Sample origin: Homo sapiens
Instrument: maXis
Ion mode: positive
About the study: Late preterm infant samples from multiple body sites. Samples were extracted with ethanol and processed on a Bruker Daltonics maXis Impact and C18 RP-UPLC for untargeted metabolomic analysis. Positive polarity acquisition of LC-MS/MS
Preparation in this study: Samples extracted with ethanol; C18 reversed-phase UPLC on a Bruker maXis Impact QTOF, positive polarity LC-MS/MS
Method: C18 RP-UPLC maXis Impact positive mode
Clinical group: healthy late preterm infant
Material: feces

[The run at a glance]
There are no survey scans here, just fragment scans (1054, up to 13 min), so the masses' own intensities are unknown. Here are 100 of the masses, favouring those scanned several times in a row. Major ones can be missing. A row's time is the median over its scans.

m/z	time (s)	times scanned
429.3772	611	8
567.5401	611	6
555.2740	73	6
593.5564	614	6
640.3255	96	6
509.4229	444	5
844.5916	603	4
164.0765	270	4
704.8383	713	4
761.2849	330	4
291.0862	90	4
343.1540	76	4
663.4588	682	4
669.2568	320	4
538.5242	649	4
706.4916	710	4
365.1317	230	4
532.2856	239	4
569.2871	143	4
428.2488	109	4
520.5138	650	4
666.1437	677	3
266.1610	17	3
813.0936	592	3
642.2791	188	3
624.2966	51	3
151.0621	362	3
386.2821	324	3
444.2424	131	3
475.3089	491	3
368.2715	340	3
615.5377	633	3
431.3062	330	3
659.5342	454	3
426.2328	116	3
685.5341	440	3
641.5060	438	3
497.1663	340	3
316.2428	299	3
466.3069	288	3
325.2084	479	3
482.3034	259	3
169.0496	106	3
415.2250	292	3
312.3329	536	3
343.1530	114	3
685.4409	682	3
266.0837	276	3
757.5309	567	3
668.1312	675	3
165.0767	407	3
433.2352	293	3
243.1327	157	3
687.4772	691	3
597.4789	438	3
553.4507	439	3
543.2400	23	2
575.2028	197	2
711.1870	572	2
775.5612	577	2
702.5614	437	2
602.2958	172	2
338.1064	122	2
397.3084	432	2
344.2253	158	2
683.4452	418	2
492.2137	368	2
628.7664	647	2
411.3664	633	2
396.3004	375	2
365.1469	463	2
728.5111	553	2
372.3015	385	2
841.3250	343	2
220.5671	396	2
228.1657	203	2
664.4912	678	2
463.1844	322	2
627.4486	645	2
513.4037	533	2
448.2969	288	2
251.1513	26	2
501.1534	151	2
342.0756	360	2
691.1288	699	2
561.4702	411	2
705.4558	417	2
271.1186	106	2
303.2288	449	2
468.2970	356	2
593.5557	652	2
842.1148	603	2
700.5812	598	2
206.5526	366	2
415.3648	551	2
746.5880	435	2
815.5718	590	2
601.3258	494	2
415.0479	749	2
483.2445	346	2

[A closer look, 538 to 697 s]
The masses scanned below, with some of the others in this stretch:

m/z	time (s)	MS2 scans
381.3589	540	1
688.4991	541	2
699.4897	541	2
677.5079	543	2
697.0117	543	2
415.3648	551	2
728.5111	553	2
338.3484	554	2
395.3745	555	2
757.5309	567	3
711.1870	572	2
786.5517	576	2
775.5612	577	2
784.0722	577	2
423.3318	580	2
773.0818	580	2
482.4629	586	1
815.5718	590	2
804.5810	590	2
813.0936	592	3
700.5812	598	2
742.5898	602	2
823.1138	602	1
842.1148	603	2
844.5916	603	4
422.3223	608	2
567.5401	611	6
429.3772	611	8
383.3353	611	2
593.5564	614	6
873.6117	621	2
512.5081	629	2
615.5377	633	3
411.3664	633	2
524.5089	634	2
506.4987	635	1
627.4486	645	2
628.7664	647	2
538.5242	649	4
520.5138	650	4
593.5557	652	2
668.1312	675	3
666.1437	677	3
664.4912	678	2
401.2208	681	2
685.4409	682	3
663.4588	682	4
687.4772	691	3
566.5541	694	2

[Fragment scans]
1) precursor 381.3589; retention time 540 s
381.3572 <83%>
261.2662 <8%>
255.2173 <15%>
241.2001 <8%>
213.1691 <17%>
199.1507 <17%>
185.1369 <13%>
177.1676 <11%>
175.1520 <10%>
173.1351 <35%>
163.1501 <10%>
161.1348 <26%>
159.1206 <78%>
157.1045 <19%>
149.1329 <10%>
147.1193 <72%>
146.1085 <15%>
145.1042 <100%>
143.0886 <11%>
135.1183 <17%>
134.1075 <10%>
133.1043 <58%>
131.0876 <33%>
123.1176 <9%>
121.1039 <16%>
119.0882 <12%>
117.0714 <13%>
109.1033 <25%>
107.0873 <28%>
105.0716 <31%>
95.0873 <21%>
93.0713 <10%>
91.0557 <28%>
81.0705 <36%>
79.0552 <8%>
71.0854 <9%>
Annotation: By mass alone: 149.1329 C11H17+, 135.1183 C10H15+, 123.1176 C9H15+, 107.0873 C8H11+, 95.0873 C7H11+, 93.0713 C7H9+, 81.0705 C6H9+, 79.0552 C6H7+, 71.0854 C5H11+.

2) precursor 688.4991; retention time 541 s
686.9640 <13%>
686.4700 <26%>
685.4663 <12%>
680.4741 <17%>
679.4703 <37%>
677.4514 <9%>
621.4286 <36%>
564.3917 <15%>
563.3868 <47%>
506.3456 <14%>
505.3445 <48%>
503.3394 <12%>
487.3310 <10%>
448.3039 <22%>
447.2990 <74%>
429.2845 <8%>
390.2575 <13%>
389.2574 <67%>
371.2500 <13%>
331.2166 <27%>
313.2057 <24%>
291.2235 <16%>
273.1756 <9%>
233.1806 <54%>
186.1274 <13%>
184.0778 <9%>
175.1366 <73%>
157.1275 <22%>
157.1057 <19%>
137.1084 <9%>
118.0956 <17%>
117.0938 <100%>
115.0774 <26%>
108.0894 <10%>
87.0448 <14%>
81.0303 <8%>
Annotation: By mass alone: 137.1084 C8H13N2+, 87.0448 C4H7O2+.

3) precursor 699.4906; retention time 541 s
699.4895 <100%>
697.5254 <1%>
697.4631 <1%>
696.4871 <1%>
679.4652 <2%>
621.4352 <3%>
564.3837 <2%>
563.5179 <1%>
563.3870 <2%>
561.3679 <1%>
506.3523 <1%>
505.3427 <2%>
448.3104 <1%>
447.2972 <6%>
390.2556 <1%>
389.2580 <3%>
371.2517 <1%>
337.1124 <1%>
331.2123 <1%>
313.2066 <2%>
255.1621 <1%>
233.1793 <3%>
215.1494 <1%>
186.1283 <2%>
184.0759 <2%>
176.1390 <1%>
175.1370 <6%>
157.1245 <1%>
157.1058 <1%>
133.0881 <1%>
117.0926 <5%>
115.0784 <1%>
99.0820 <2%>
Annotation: Best ion formula, uncertain: C39H72O8P+. This ion alone may not settle the call.

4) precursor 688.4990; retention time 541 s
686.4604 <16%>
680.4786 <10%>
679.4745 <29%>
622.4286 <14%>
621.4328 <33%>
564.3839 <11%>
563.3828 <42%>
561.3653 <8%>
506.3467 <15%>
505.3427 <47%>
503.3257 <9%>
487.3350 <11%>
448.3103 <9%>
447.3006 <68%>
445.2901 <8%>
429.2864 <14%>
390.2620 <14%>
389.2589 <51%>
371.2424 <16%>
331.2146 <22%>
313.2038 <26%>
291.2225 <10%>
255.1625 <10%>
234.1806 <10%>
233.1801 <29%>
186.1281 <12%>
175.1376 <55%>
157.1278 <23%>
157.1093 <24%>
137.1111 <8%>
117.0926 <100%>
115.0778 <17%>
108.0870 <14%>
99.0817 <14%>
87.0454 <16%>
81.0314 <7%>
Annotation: Best ion formula, uncertain: C37H70NO10+. This ion alone may not settle the call. (p = 0.83).
Peaks: 622.4286 C35H60NO8+ | 621.4328 C36H61O8+ | 563.3828 C29H55O10+ | 561.3653 C29H53O10+ | 505.3427 C26H49O9+ | 503.3257 C26H47O9+ | 429.2864 C23H41O7+ | 371.2424 C20H35O6+ | 186.1281 C13H16N+ | 117.0926 C6H13O2+ | 99.0817 C6H11O+ | 87.0454 C4H7O2+

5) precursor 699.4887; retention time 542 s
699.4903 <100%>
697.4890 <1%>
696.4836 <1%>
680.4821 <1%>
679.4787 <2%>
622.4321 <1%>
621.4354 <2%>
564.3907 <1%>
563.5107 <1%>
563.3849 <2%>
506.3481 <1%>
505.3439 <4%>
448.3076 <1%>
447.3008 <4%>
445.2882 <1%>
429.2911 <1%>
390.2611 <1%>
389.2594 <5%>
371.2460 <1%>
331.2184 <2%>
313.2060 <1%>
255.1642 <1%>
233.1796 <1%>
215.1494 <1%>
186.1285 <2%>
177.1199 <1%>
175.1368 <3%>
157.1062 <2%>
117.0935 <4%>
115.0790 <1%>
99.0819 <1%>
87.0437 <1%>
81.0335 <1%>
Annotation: Best ion formula, uncertain: C39H72O8P+. This ion alone may not settle the call.

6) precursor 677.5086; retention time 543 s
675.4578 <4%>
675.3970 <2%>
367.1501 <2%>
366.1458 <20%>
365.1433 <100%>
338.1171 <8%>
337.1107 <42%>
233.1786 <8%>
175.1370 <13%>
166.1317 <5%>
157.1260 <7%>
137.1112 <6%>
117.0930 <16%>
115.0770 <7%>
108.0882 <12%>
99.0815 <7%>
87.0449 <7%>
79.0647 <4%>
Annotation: Tentatively CC(C)CCCCCCCCCCCC(=O)OC(CCCCCCCCCCCC(C)C)CC(=O)NCC(=O)NC(CO)C(=O)O or a related isomer (C37H70N2O7, [M+Na]+). A better scan would help confirm this. (p = 0.53).
Peaks: 115.0770 C6H11O2+ | 99.0815 C6H11O+ | 87.0449 C4H7O2+

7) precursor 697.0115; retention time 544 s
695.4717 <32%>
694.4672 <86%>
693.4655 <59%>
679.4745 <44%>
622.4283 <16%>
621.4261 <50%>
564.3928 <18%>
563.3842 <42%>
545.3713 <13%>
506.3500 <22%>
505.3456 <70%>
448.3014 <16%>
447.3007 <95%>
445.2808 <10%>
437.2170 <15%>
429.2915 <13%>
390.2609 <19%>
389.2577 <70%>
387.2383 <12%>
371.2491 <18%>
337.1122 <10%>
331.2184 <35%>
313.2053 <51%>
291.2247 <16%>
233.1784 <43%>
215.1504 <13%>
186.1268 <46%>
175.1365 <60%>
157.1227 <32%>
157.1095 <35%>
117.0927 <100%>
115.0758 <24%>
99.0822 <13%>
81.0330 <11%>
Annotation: By mass alone: 117.0927 C6H13O2+, 99.0822 C6H11O+.

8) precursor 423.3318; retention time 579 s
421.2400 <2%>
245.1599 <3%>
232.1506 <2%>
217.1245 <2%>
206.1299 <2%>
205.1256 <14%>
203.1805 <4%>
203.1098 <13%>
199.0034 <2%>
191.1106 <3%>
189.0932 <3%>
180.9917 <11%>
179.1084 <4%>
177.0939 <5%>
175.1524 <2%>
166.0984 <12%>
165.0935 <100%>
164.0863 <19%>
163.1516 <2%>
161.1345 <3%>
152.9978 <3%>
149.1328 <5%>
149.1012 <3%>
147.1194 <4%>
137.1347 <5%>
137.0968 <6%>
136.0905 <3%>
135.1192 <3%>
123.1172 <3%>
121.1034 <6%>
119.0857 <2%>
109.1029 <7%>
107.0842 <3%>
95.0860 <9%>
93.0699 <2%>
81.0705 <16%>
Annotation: By mass alone: 109.1029 C8H13+, 95.0860 C7H11+, 81.0705 C6H9+.

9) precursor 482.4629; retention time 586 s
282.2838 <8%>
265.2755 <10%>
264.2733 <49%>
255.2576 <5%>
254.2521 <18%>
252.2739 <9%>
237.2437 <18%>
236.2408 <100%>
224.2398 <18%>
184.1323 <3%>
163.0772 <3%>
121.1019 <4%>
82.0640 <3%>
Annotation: Best ion formula, uncertain: C30H60NO3+. This ion alone may not settle the call. Some main peaks are unassigned, so the spectrum may be mixed.

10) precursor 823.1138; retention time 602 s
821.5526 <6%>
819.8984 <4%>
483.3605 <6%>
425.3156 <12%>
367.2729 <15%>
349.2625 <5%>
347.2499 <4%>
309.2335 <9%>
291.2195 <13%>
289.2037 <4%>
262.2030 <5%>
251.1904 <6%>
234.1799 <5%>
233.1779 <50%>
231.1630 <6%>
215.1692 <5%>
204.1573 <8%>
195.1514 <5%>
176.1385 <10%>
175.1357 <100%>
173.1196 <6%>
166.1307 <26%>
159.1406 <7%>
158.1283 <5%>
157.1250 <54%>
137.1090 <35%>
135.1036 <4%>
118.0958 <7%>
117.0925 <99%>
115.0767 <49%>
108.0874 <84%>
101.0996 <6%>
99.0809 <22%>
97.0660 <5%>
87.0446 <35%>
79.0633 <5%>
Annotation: By mass alone: 137.1090 C8H13N2+, 117.0925 C6H13O2+, 87.0446 C4H7O2+.

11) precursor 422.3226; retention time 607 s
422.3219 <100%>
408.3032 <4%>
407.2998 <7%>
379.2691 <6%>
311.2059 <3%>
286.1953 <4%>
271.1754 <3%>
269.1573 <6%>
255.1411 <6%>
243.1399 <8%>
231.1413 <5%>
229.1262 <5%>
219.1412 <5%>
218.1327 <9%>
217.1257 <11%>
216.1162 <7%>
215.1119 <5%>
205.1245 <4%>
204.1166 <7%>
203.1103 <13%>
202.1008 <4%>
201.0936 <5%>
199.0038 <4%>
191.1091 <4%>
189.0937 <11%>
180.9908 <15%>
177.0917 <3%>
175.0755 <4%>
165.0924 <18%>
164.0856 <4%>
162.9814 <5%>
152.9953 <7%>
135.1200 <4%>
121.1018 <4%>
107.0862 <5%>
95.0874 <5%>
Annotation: By mass alone: 121.1018 C9H13+, 107.0862 C8H11+.

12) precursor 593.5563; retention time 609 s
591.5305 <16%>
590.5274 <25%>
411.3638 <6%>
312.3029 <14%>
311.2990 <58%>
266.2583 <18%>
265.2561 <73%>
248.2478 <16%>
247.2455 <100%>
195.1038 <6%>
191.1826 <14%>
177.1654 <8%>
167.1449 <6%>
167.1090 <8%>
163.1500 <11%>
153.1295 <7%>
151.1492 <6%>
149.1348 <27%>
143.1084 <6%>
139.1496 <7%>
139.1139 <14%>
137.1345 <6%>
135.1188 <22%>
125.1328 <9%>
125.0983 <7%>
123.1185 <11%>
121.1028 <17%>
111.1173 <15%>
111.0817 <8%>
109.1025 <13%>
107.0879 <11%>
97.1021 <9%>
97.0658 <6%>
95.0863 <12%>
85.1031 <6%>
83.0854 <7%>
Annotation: Best ion formula, uncertain: C38H73O4+. This spectrum alone may not be enough to confirm it. Some main peaks are unassigned, so the spectrum may be mixed.

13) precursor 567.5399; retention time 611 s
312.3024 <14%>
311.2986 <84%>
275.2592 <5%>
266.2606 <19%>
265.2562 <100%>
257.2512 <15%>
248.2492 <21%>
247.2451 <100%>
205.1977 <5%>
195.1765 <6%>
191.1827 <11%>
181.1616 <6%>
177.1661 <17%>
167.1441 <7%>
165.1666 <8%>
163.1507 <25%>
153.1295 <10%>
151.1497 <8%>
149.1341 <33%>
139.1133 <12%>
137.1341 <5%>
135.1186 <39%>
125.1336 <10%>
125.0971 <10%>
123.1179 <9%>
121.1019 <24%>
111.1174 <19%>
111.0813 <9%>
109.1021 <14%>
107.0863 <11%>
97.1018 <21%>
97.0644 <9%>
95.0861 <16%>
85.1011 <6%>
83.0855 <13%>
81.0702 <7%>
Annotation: The ion is C36H71O4+. Some main peaks are unassigned, so the spectrum may be mixed.

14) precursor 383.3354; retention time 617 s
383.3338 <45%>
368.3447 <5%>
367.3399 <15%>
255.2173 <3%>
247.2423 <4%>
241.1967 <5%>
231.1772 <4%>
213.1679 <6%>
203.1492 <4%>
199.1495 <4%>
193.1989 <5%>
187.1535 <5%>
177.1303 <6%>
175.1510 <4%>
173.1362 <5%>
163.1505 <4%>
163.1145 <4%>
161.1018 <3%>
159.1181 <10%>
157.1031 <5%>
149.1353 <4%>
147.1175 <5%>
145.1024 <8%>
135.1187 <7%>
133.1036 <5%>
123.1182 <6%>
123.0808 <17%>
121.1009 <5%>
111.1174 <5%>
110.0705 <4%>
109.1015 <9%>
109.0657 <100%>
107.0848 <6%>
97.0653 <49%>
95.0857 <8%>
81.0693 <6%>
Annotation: The ion is C27H43O+. (p = 1.00). Likely class: Steroids and steroid derivatives.
Peaks: 383.3338 C27H43O+ (precursor) | 241.1967 C18H25+ | 159.1181 C12H15+ | 147.1175 C11H15+ | 145.1024 C11H13+ | 123.1182 C9H15+ | 123.0808 C8H11O+ | 121.1009 C9H13+ | 111.1174 C8H15+ | 109.1015 C8H13+ | 109.0657 C7H9O+ | 107.0848 C8H11+ | 97.0653 C6H9O+ | 95.0857 C7H11+ | 81.0693 C6H9+

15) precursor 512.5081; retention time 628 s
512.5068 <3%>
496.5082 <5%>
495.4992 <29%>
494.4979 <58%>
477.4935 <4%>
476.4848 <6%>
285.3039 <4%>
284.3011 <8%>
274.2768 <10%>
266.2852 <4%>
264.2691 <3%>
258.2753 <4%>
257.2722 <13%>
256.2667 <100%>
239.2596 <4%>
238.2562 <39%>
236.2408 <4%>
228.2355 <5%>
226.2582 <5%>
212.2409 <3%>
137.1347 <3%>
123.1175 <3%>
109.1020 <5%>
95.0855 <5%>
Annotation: The ion is C32H66NO3+. Some main peaks are unassigned, so the spectrum may be mixed.

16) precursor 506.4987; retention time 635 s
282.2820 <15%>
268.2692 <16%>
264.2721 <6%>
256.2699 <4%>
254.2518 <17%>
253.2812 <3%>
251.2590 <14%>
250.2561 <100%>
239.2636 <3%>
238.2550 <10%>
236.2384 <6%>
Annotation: Best ion formula, uncertain: C33H64NO2+. A better scan would help confirm this. Some main peaks are unassigned, so the spectrum may be mixed.

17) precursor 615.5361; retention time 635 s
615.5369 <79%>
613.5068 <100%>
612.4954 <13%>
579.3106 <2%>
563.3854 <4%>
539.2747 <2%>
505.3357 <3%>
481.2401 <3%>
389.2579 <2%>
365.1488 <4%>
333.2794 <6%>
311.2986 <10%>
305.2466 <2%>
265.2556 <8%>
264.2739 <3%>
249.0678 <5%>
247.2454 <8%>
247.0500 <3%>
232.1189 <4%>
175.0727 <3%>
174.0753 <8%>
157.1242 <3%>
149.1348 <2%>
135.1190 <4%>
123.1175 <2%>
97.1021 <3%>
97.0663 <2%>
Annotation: The ion is C38H72NaO4+. This ion alone may not settle the call. Some main peaks are unassigned, so the spectrum may be mixed.

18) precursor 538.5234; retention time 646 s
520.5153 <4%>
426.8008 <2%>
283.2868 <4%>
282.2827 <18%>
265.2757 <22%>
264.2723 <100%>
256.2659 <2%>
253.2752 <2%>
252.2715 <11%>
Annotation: C34H67NO3, seen as [M+H]+: Cer 18:1;O2/16:0. Double-bond positions are not determined. Compound class: ceramide.
Peaks: 256.2659 C16H34NO+

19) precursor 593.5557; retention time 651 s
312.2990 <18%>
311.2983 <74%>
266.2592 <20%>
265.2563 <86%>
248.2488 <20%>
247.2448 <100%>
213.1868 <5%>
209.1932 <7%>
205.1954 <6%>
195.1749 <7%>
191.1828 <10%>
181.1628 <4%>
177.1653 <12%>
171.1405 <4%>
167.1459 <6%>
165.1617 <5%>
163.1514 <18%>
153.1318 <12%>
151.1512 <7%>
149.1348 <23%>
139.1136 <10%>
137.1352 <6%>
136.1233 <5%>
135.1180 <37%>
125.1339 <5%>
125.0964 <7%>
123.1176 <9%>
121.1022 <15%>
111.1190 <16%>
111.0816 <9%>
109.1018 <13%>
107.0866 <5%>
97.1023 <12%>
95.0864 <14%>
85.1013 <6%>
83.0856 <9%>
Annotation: By mass alone: 135.1180 C10H15+, 125.1339 C9H17+, 123.1176 C9H15+, 121.1022 C9H13+, 109.1018 C8H13+, 107.0866 C8H11+, 97.1023 C7H13+, 95.0864 C7H11+, 85.1013 C6H13+, 83.0856 C6H11+.

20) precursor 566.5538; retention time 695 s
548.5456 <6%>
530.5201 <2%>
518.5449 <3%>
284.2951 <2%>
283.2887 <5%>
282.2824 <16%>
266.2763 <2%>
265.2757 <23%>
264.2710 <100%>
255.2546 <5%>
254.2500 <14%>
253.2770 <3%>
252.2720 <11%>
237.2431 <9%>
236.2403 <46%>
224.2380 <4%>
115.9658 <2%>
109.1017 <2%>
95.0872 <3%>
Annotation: Fragments are those of a ceramide. Mass fits Cer 36:1;O2, C36H71NO3, as [M+H]+. Sum composition; the individual chains are not resolved.
Peaks: 548.5456 C36H70NO2+ loss of H2O | 264.2710 C18H34N+ | 254.2500 C16H32NO+

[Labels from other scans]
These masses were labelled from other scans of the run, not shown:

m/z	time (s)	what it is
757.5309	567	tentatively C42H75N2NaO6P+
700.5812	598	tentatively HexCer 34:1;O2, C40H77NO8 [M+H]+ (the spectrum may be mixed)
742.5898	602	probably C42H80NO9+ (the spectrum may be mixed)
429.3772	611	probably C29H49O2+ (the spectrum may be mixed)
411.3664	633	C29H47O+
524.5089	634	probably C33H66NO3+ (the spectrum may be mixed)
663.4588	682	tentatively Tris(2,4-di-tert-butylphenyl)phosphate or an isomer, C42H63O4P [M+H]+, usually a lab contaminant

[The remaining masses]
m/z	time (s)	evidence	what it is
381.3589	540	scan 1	no label
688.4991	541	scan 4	tentatively C37H70NO10+
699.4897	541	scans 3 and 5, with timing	tentatively C39H72O8P+, though it may just be [M+2Na-H]+ of the molecule that gives 677.5079 (C37H70N2O7)
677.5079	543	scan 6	tentatively CC(C)CCCCCCCCCCCC(=O)OC(CCCCCCCCCCCC(C)C)CC(=O)NCC(=O)NC(CO)C(=O)O or an isomer, C37H70N2O7 [M+Na]+
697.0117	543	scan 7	no label
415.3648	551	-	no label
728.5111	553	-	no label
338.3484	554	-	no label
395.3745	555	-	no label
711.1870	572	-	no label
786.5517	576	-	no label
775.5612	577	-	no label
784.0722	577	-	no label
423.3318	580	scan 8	no label
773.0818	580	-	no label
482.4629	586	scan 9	tentatively C30H60NO3+ (the spectrum may be mixed)
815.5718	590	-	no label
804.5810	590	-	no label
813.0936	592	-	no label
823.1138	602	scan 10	no label
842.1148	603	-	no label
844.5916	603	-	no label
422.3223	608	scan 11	no label
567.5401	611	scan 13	probably C36H71O4+ (the spectrum may be mixed)
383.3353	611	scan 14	C27H43O+
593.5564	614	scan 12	tentatively C38H73O4+ (the spectrum may be mixed)
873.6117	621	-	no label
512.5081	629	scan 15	probably C32H66NO3+ (the spectrum may be mixed)
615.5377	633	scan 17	probably C38H72NaO4+ (the spectrum may be mixed)
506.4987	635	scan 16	tentatively C33H64NO2+ (the spectrum may be mixed)
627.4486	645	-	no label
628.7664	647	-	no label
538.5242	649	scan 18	putatively Cer 18:1;O2/16:0, C34H67NO3 [M+H]+
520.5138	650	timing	probably [M+H-H2O]+ of the molecule that gives 538.5242 (putatively Cer 18:1;O2/16:0)
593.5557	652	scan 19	no label
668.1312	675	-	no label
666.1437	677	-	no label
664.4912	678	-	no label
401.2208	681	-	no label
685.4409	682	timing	probably [M+Na]+ of the molecule that gives 663.4588 (tentatively Tris(2,4-di-tert-butylphenyl)phosphate or an isomer), usually a lab contaminant
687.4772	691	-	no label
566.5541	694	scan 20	Cer 36:1;O2, C36H71NO3 [M+H]+

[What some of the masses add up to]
- At 649 s, 2 masses probably come from one molecule, putatively Cer 18:1;O2/16:0 (C34H67NO3): 538.5242 [M+H]+ and 520.5138 [M+H-H2O]+.
- At 682 s, 2 masses probably come from one molecule, tentatively Tris(2,4-di-tert-butylphenyl)phosphate or an isomer (C42H63O4P), usually a lab contaminant: 663.4588 [M+H]+ and 685.4409 [M+Na]+.